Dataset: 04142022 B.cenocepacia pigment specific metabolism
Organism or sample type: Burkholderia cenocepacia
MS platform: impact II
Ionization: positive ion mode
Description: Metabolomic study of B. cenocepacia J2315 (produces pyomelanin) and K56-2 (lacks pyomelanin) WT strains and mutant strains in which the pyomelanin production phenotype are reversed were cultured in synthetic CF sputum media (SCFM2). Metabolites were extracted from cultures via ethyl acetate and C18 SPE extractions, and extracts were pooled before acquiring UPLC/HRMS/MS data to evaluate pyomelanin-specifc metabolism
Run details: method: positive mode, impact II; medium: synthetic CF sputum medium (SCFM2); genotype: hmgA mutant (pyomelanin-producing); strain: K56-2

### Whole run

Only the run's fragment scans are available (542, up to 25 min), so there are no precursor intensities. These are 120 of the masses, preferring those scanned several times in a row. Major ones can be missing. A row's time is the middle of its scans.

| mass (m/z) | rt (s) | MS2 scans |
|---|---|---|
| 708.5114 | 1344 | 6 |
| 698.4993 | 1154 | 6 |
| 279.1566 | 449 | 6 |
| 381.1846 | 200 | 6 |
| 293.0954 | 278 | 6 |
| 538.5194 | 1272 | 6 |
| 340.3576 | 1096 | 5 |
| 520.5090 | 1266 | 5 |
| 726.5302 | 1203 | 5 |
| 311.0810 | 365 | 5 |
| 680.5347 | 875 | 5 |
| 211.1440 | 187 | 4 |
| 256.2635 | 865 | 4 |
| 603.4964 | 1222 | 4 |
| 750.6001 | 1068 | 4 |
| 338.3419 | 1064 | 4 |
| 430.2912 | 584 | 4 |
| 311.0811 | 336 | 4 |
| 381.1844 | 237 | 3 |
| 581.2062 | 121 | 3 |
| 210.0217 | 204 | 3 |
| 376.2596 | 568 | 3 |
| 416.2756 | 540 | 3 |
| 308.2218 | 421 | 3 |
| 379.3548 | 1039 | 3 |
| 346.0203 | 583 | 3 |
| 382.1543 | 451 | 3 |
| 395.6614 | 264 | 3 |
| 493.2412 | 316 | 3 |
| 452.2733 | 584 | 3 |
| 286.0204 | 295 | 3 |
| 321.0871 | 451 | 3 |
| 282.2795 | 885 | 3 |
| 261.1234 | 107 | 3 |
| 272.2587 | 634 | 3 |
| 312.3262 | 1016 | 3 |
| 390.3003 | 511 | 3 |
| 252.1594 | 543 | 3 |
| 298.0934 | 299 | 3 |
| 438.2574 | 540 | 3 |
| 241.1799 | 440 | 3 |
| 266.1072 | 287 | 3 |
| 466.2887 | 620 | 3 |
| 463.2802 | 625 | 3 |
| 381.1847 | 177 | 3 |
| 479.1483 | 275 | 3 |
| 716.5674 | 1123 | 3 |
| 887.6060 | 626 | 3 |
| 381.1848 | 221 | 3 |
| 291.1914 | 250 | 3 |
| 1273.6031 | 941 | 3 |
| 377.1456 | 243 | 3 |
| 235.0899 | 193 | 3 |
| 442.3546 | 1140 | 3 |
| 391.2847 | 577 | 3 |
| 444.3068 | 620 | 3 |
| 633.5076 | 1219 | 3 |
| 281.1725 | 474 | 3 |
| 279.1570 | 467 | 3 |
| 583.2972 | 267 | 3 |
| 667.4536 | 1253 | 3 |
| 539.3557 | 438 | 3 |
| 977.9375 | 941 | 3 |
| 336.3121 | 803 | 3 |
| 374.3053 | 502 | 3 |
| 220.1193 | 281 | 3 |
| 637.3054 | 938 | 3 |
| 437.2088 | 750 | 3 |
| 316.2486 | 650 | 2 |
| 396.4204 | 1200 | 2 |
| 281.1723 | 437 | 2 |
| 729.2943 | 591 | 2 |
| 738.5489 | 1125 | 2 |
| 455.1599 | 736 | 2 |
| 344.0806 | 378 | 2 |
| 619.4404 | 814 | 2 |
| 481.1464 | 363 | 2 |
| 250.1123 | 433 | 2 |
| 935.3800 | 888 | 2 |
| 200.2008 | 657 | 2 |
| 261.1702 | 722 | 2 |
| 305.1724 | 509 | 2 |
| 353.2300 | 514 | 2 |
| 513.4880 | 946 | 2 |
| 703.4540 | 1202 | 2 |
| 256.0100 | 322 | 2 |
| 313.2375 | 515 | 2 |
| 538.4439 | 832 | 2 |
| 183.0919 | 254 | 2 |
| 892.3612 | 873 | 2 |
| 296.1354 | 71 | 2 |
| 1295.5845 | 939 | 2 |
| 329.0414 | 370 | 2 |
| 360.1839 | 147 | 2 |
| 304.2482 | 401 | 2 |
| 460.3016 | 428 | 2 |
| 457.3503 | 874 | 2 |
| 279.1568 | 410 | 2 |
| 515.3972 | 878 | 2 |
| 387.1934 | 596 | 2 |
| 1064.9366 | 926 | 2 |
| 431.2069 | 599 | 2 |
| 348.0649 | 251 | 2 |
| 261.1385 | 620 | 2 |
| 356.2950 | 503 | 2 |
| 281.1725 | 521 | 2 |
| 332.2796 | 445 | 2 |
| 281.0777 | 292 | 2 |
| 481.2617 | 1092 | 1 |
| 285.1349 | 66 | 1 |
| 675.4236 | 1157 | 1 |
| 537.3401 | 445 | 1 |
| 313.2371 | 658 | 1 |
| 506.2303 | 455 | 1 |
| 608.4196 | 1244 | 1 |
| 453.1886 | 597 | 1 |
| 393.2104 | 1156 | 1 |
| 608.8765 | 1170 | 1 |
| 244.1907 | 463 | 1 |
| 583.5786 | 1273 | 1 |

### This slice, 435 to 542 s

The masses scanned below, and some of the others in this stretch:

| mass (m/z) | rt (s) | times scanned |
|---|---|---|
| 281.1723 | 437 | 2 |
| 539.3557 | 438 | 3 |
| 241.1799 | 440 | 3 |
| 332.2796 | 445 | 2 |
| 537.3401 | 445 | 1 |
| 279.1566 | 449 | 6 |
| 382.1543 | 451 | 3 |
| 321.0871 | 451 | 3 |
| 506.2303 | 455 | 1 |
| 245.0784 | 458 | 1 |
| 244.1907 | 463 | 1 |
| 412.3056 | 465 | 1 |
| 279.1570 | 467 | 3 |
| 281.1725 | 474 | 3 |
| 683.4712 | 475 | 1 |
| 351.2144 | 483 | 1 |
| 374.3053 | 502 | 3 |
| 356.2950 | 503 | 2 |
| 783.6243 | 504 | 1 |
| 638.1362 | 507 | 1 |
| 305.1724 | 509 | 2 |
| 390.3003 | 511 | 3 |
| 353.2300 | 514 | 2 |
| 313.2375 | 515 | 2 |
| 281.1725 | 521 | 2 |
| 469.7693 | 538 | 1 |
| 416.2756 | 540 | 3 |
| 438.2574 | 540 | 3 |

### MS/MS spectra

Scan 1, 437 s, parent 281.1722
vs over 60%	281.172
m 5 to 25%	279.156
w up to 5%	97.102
Best ion formula, uncertain: C14H26NaO4+.

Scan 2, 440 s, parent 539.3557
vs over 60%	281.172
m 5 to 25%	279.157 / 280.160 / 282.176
Ion formula C28H52NaO8+; adduct and structure open.
Peak assignments: 279.157 C14H24NaO4+; 281.172 C14H26NaO4+

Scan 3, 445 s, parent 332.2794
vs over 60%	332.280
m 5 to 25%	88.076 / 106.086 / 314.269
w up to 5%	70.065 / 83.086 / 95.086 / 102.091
C18H38NO4+; most likely C18H37NO4 as [M+H]+. No structure assigned. Class: Fatty Acyls.
Candidates for C18H37NO4 [M+H]+, with the chance of each: O=C(CCCCCCCCCCCCCO)N(CCO)CCO (in silico) 7%; CCCCCCC(O)CCCCCCC(=O)N(CCO)CCO (in silico) 3%; none of these 90%
Peak assignments: 70.065 C4H8N+; 83.086 C6H11+; 88.076 C4H10NO+; 95.086 C7H11+; 102.091 C5H12NO+; 106.086 C4H12NO2+; 314.269 C18H36NO3+ loss of H2O; 332.280 C18H38NO4+ precursor

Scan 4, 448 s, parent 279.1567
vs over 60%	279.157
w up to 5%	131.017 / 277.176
Best ion formula, uncertain: C14H24NaO4+. This scan alone may not settle the call.

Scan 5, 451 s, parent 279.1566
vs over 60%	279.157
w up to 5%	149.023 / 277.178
Best ion formula, uncertain: C14H24NaO4+. This scan alone may not settle the call.

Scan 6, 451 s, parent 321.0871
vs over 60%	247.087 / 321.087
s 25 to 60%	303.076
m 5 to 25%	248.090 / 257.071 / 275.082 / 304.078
C18H13N2O4+; most likely C18H12N2O4 as [M+H]+. No structure assigned.
Peak assignments: 247.087 C16H11N2O+ loss of C2H2O3; 257.071 C17H9N2O+ loss of CH2O2 + H2O; 275.082 C17H11N2O2+ loss of CH2O2; 303.076 C18H11N2O3+ loss of H2O; 321.087 C18H13N2O4+ precursor

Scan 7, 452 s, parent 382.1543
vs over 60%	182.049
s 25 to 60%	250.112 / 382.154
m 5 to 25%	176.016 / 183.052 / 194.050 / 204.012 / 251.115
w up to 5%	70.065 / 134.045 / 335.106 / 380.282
[M+H]+ of C16H23N5O4S, probably CSc1nc(NCC=C(C)C)c2ncn(C3OC(CO)C(O)C3O)c2n1. Class: Purine nucleosides.
Candidates for C16H23N5O4S [M+H]+, with the chance of each: CSc1nc(NCC=C(C)C)c2ncn(C3OC(CO)C(O)C3O)c2n1 76%; none of these 24%
Peak assignments: 176.016 C9H6NOS+; 182.049 C6H8N5S+; 194.050 C7H8N5S+; 204.012 C10H6NO2S+; 250.112 C11H16N5S+ (piece *n1cnc2c(NCC=C(C)C)nc(SC)nc21); 382.154 C16H24N5O4S+ precursor

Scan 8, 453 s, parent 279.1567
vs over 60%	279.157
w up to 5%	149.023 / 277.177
Best ion formula, uncertain: C14H24NaO4+. This scan alone may not settle the call.

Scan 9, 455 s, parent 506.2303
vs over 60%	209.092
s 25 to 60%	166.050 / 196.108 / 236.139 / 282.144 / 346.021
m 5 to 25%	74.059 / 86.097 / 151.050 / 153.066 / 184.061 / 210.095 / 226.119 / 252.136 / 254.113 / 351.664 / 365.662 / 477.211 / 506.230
Low-mass fragments fit 153.066 C7H9N2O2+, 86.097 C5H12N+.

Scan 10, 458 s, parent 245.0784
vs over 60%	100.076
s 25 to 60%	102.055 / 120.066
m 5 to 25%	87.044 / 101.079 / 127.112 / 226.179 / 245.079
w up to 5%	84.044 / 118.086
Best ion formula, uncertain: C12H14NaO4+. Possibly formed in the source. Much of the strong signal is not assigned to this ion.

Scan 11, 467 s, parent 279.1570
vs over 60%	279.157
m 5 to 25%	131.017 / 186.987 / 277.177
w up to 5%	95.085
Ion formula C14H24NaO4+; adduct and structure open. This scan alone may not settle the call.

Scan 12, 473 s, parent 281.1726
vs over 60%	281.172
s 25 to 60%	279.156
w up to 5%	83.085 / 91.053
Best ion formula, uncertain: C14H26NaO4+.

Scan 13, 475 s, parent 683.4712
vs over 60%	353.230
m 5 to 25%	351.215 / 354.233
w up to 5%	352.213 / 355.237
Best ion formula, uncertain: C36H68NaO10+.
Peak assignments: 353.230 C18H34NaO5+

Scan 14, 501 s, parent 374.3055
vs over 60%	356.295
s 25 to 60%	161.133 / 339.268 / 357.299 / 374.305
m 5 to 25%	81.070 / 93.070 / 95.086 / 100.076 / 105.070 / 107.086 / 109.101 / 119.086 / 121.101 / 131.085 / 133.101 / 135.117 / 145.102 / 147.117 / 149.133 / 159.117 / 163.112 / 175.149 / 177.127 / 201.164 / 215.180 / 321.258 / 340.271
Level 3: related to the [M+H-H2O]+ ion of ChenoDeoxyCholic acid, CC(CCC(=O)O)C1CCC2C3C(O)CC4CC(O)CCC4(C)C3CCC12C, with +HN -O (-0.9840 Da). That gives C24H40NO2+. Likely change: O replaced by NH (such as acid to amide). Treat the relationship as a lead only.
Peak assignments: 81.070 C6H9+; 93.070 C7H9+; 95.086 C7H11+; 100.076 C5H10NO+; 105.070 C8H9+; 107.086 C8H11+; 109.101 C8H13+; 119.086 C9H11+; 121.101 C9H13+; 131.085 C10H11+; 133.101 C10H13+; 135.117 C10H15+; 145.102 C11H13+; 147.117 C11H15+; 149.133 C11H17+; 159.117 C12H15+; 161.133 C12H17+; 163.112 C11H15O+; 175.149 C13H19+; 177.127 C12H17O+; 201.164 C15H21+; 215.180 C16H23+; 321.258 C24H33+ loss of 2 H2O + NH3; 339.268 C24H35O+ loss of H2O + NH3; 356.295 C24H38NO+ loss of H2O; 374.305 C24H40NO2+ precursor

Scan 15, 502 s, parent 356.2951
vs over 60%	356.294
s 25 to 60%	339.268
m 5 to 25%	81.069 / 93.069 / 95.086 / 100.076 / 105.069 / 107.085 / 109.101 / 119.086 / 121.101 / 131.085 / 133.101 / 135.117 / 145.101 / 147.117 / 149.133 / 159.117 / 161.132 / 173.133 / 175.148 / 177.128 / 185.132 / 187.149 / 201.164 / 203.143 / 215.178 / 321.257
Ion formula C24H38NO+; adduct and structure open. Class: Steroids and steroid derivatives.
Peak assignments: 81.069 C6H9+; 93.069 C7H9+; 95.086 C7H11+; 100.076 C5H10NO+; 105.069 C8H9+; 107.085 C8H11+; 109.101 C8H13+; 119.086 C9H11+; 121.101 C9H13+; 131.085 C10H11+; 133.101 C10H13+; 135.117 C10H15+; 145.101 C11H13+; 147.117 C11H15+; 149.133 C11H17+; 159.117 C12H15+; 161.132 C12H17+; 173.133 C13H17+; 175.148 C13H19+; 177.128 C12H17O+; 185.132 C14H17+; 187.149 C14H19+; 201.164 C15H21+; 203.143 C14H19O+; 215.178 C16H23+; 321.257 C24H33+ loss of H2O + NH3; 339.268 C24H35O+ loss of NH3; 356.294 C24H38NO+ precursor

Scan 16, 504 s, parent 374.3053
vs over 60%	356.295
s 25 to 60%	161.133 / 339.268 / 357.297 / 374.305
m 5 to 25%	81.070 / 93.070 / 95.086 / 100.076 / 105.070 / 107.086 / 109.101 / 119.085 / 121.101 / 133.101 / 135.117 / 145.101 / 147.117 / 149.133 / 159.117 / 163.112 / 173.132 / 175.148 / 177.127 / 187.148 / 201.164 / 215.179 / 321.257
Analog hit: ChenoDeoxyCholic acid | CC(CCC(=O)O)C1CCC2C3C(O)CC4CC(O)CCC4(C)C3CCC12C | [M+H-H2O]+ | delta -0.9840 | +HN -O. That gives C24H40NO2+. Suggests O replaced by NH (such as acid to amide). The link is tentative.
Peak assignments: 81.070 C6H9+; 93.070 C7H9+; 95.086 C7H11+; 100.076 C5H10NO+; 105.070 C8H9+; 107.086 C8H11+; 109.101 C8H13+; 119.085 C9H11+; 121.101 C9H13+; 133.101 C10H13+; 135.117 C10H15+; 145.101 C11H13+; 147.117 C11H15+; 149.133 C11H17+; 159.117 C12H15+; 161.133 C12H17+; 163.112 C11H15O+; 173.132 C13H17+; 175.148 C13H19+; 177.127 C12H17O+; 201.164 C15H21+; 215.179 C16H23+; 321.257 C24H33+ loss of 2 H2O + NH3; 339.268 C24H35O+ loss of H2O + NH3; 356.295 C24H38NO+ loss of H2O; 374.305 C24H40NO2+ precursor

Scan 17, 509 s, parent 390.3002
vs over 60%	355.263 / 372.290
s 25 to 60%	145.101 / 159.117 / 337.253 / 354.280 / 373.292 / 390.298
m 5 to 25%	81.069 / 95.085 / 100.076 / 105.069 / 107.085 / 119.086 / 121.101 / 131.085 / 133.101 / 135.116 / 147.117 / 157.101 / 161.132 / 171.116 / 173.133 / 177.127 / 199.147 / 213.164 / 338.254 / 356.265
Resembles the [M+H]+ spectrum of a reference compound (CC(CCC(=O)O)C1CCC2C3CC(=O)C4CC(O)CCC4(C)C3CCC12C, m/z 391.2843); the precursor differs by +HN -O. Formula C24H39NO3, [M+H]+. Treat the relationship as a lead only.
Peak assignments: 81.069 C6H9+; 95.085 C7H11+; 100.076 C5H10NO+; 105.069 C8H9+; 107.085 C8H11+; 119.086 C9H11+; 121.101 C9H13+; 133.101 C10H13+; 135.116 C10H15+; 145.101 C11H13+; 147.117 C11H15+; 157.101 C12H13+; 159.117 C12H15+; 161.132 C12H17+; 171.116 C13H15+; 173.133 C13H17+; 177.127 C12H17O+; 199.147 C15H19+; 213.164 C16H21+; 337.253 C24H33O+ loss of 2 H2O + NH3; 354.280 C24H36NO+ loss of 2 H2O; 355.263 C24H35O2+ loss of H2O + NH3; 372.290 C24H38NO2+ loss of H2O; 390.298 C24H40NO3+ precursor

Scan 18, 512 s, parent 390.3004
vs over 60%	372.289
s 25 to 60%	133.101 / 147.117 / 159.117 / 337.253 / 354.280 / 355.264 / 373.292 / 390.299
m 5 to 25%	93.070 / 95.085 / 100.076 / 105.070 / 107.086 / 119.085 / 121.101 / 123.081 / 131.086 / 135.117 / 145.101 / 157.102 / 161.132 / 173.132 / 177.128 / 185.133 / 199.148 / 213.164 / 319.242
Ion formula C24H40NO3+; adduct and structure open. Class: Steroids and steroid derivatives.
Peak assignments: 93.070 C7H9+; 95.085 C7H11+; 100.076 C5H10NO+; 105.070 C8H9+; 107.086 C8H11+; 119.085 C9H11+; 121.101 C9H13+; 131.086 C10H11+; 133.101 C10H13+; 135.117 C10H15+; 145.101 C11H13+; 147.117 C11H15+; 159.117 C12H15+; 161.132 C12H17+; 173.132 C13H17+; 177.128 C12H17O+; 199.148 C15H19+; 213.164 C16H21+; 319.242 C24H31+; 337.253 C24H33O+ loss of 2 H2O + NH3; 354.280 C24H36NO+ loss of 2 H2O; 355.264 C24H35O2+ loss of H2O + NH3; 372.289 C24H38NO2+ loss of H2O; 390.299 C24H40NO3+ precursor

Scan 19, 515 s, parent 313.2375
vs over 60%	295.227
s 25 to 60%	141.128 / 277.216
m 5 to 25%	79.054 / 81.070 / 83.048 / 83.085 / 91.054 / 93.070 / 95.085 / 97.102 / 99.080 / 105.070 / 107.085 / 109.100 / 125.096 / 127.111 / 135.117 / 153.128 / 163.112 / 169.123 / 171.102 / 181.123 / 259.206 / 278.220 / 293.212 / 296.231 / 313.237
Ion formula C18H33O4+; adduct and structure open.
Peak assignments: 79.054 C6H7+; 81.070 C6H9+; 83.048 C5H7O+; 83.085 C6H11+; 91.054 C7H7+; 93.070 C7H9+; 95.085 C7H11+; 97.102 C7H13+; 99.080 C6H11O+; 105.070 C8H9+; 107.085 C8H11+; 109.100 C8H13+; 125.096 C8H13O+; 127.111 C8H15O+; 135.117 C10H15+; 141.128 C9H17O+; 153.128 C10H17O+; 163.112 C11H15O+; 169.123 C10H17O2+; 171.102 C9H15O3+; 181.123 C11H17O2+; 259.206 C18H27O+ loss of 3 H2O; 277.216 C18H29O2+ loss of 2 H2O; 295.227 C18H31O3+ loss of H2O; 313.237 C18H33O4+ precursor

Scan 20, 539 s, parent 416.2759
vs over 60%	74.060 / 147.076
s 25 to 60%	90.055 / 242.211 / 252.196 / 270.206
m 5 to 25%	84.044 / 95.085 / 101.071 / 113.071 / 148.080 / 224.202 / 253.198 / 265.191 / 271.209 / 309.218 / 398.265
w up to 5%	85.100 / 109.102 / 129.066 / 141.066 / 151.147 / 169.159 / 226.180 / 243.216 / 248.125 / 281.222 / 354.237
C20H38N3O6+; most likely C20H37N3O6 as [M+H]+. No structure assigned. Class: Carboxylic acids and derivatives.
Peak assignments: 74.060 C3H8NO+; 84.044 C4H6NO+; 90.055 C3H8NO2+; 95.085 C7H11+; 101.071 C4H9N2O+; 113.071 C5H9N2O+; 147.076 C5H11N2O3+; 224.202 C14H26NO+; 242.211 C14H28NO2+; 252.196 C15H26NO2+; 265.191 C15H25N2O2+; 270.206 C15H28NO3+; 281.222 C16H29N2O2+; 398.265 C20H36N3O5+ loss of H2O

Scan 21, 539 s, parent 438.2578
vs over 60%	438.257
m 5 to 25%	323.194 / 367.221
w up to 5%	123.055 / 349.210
Elutes with scan 20, and the two masses fit one molecule, C20H37N3O6, as [M+H]+ there and [M+Na]+ here. The ion is then C20H37N3NaO6+.
Peak assignments: 123.055 C6H7N2O+; 323.194 C15H28N2NaO4+; 349.210 C17H30N2NaO4+ loss of C3H7NO2; 367.221 C19H31N2O5+; 438.257 C20H37N3NaO6+ precursor

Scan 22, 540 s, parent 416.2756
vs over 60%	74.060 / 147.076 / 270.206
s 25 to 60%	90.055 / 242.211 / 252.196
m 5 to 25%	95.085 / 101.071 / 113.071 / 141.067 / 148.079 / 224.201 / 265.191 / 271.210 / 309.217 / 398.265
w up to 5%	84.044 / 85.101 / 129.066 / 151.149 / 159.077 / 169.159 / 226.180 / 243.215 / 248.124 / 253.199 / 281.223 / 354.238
C20H38N3O6+; most likely C20H37N3O6 as [M+H]+. No structure assigned. Class: Carboxylic acids and derivatives.
Peak assignments: 74.060 C3H8NO+; 84.044 C4H6NO+; 90.055 C3H8NO2+; 95.085 C7H11+; 101.071 C4H9N2O+; 113.071 C5H9N2O+; 129.066 C5H9N2O2+; 141.067 C6H9N2O2+; 147.076 C5H11N2O3+; 151.149 C11H19+; 224.201 C14H26NO+; 242.211 C14H28NO2+; 252.196 C15H26NO2+; 265.191 C15H25N2O2+; 270.206 C15H28NO3+; 309.217 C17H29N2O3+; 398.265 C20H36N3O5+ loss of H2O

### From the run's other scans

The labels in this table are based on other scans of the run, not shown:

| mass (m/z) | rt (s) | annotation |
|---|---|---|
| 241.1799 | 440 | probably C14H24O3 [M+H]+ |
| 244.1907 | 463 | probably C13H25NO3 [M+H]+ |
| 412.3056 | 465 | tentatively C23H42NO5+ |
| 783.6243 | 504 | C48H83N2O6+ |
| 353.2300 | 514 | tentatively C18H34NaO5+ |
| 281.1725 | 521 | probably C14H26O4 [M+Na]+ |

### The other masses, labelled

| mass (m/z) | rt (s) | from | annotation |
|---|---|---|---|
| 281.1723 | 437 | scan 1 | tentatively C14H26NaO4+ |
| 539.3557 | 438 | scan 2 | C28H52NaO8+ |
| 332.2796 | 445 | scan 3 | probably C18H37NO4 [M+H]+ |
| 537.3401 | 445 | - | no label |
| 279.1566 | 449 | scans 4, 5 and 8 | tentatively C14H24NaO4+ |
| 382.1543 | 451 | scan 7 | likely CSc1nc(NCC=C(C)C)c2ncn(C3OC(CO)C(O)C3O)c2n1, C16H23N5O4S [M+H]+ |
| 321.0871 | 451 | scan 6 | probably C18H12N2O4 [M+H]+ |
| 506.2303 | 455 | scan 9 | no label |
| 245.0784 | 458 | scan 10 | tentatively C12H14NaO4+ (the spectrum may be mixed) |
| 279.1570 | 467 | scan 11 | probably C14H24NaO4+ |
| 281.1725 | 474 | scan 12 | tentatively C14H26NaO4+ |
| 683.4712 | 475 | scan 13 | tentatively C36H68NaO10+ |
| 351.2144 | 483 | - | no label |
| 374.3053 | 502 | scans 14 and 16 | C24H40NO2+ |
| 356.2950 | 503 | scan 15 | C24H38NO+ |
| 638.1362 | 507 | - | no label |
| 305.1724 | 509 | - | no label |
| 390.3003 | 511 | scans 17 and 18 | probably C24H39NO3 [M+H]+ |
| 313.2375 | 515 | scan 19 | C18H33O4+ |
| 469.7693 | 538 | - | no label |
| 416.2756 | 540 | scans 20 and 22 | probably C20H37N3O6 [M+H]+ |
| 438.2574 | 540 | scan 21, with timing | probably [M+Na]+ of the molecule that gives 416.2756 (C20H37N3O6) |

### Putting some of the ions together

- At 540 s, 2 masses probably come from one molecule, C20H37N3O6: 416.2756 [M+H]+ and 438.2574 [M+Na]+.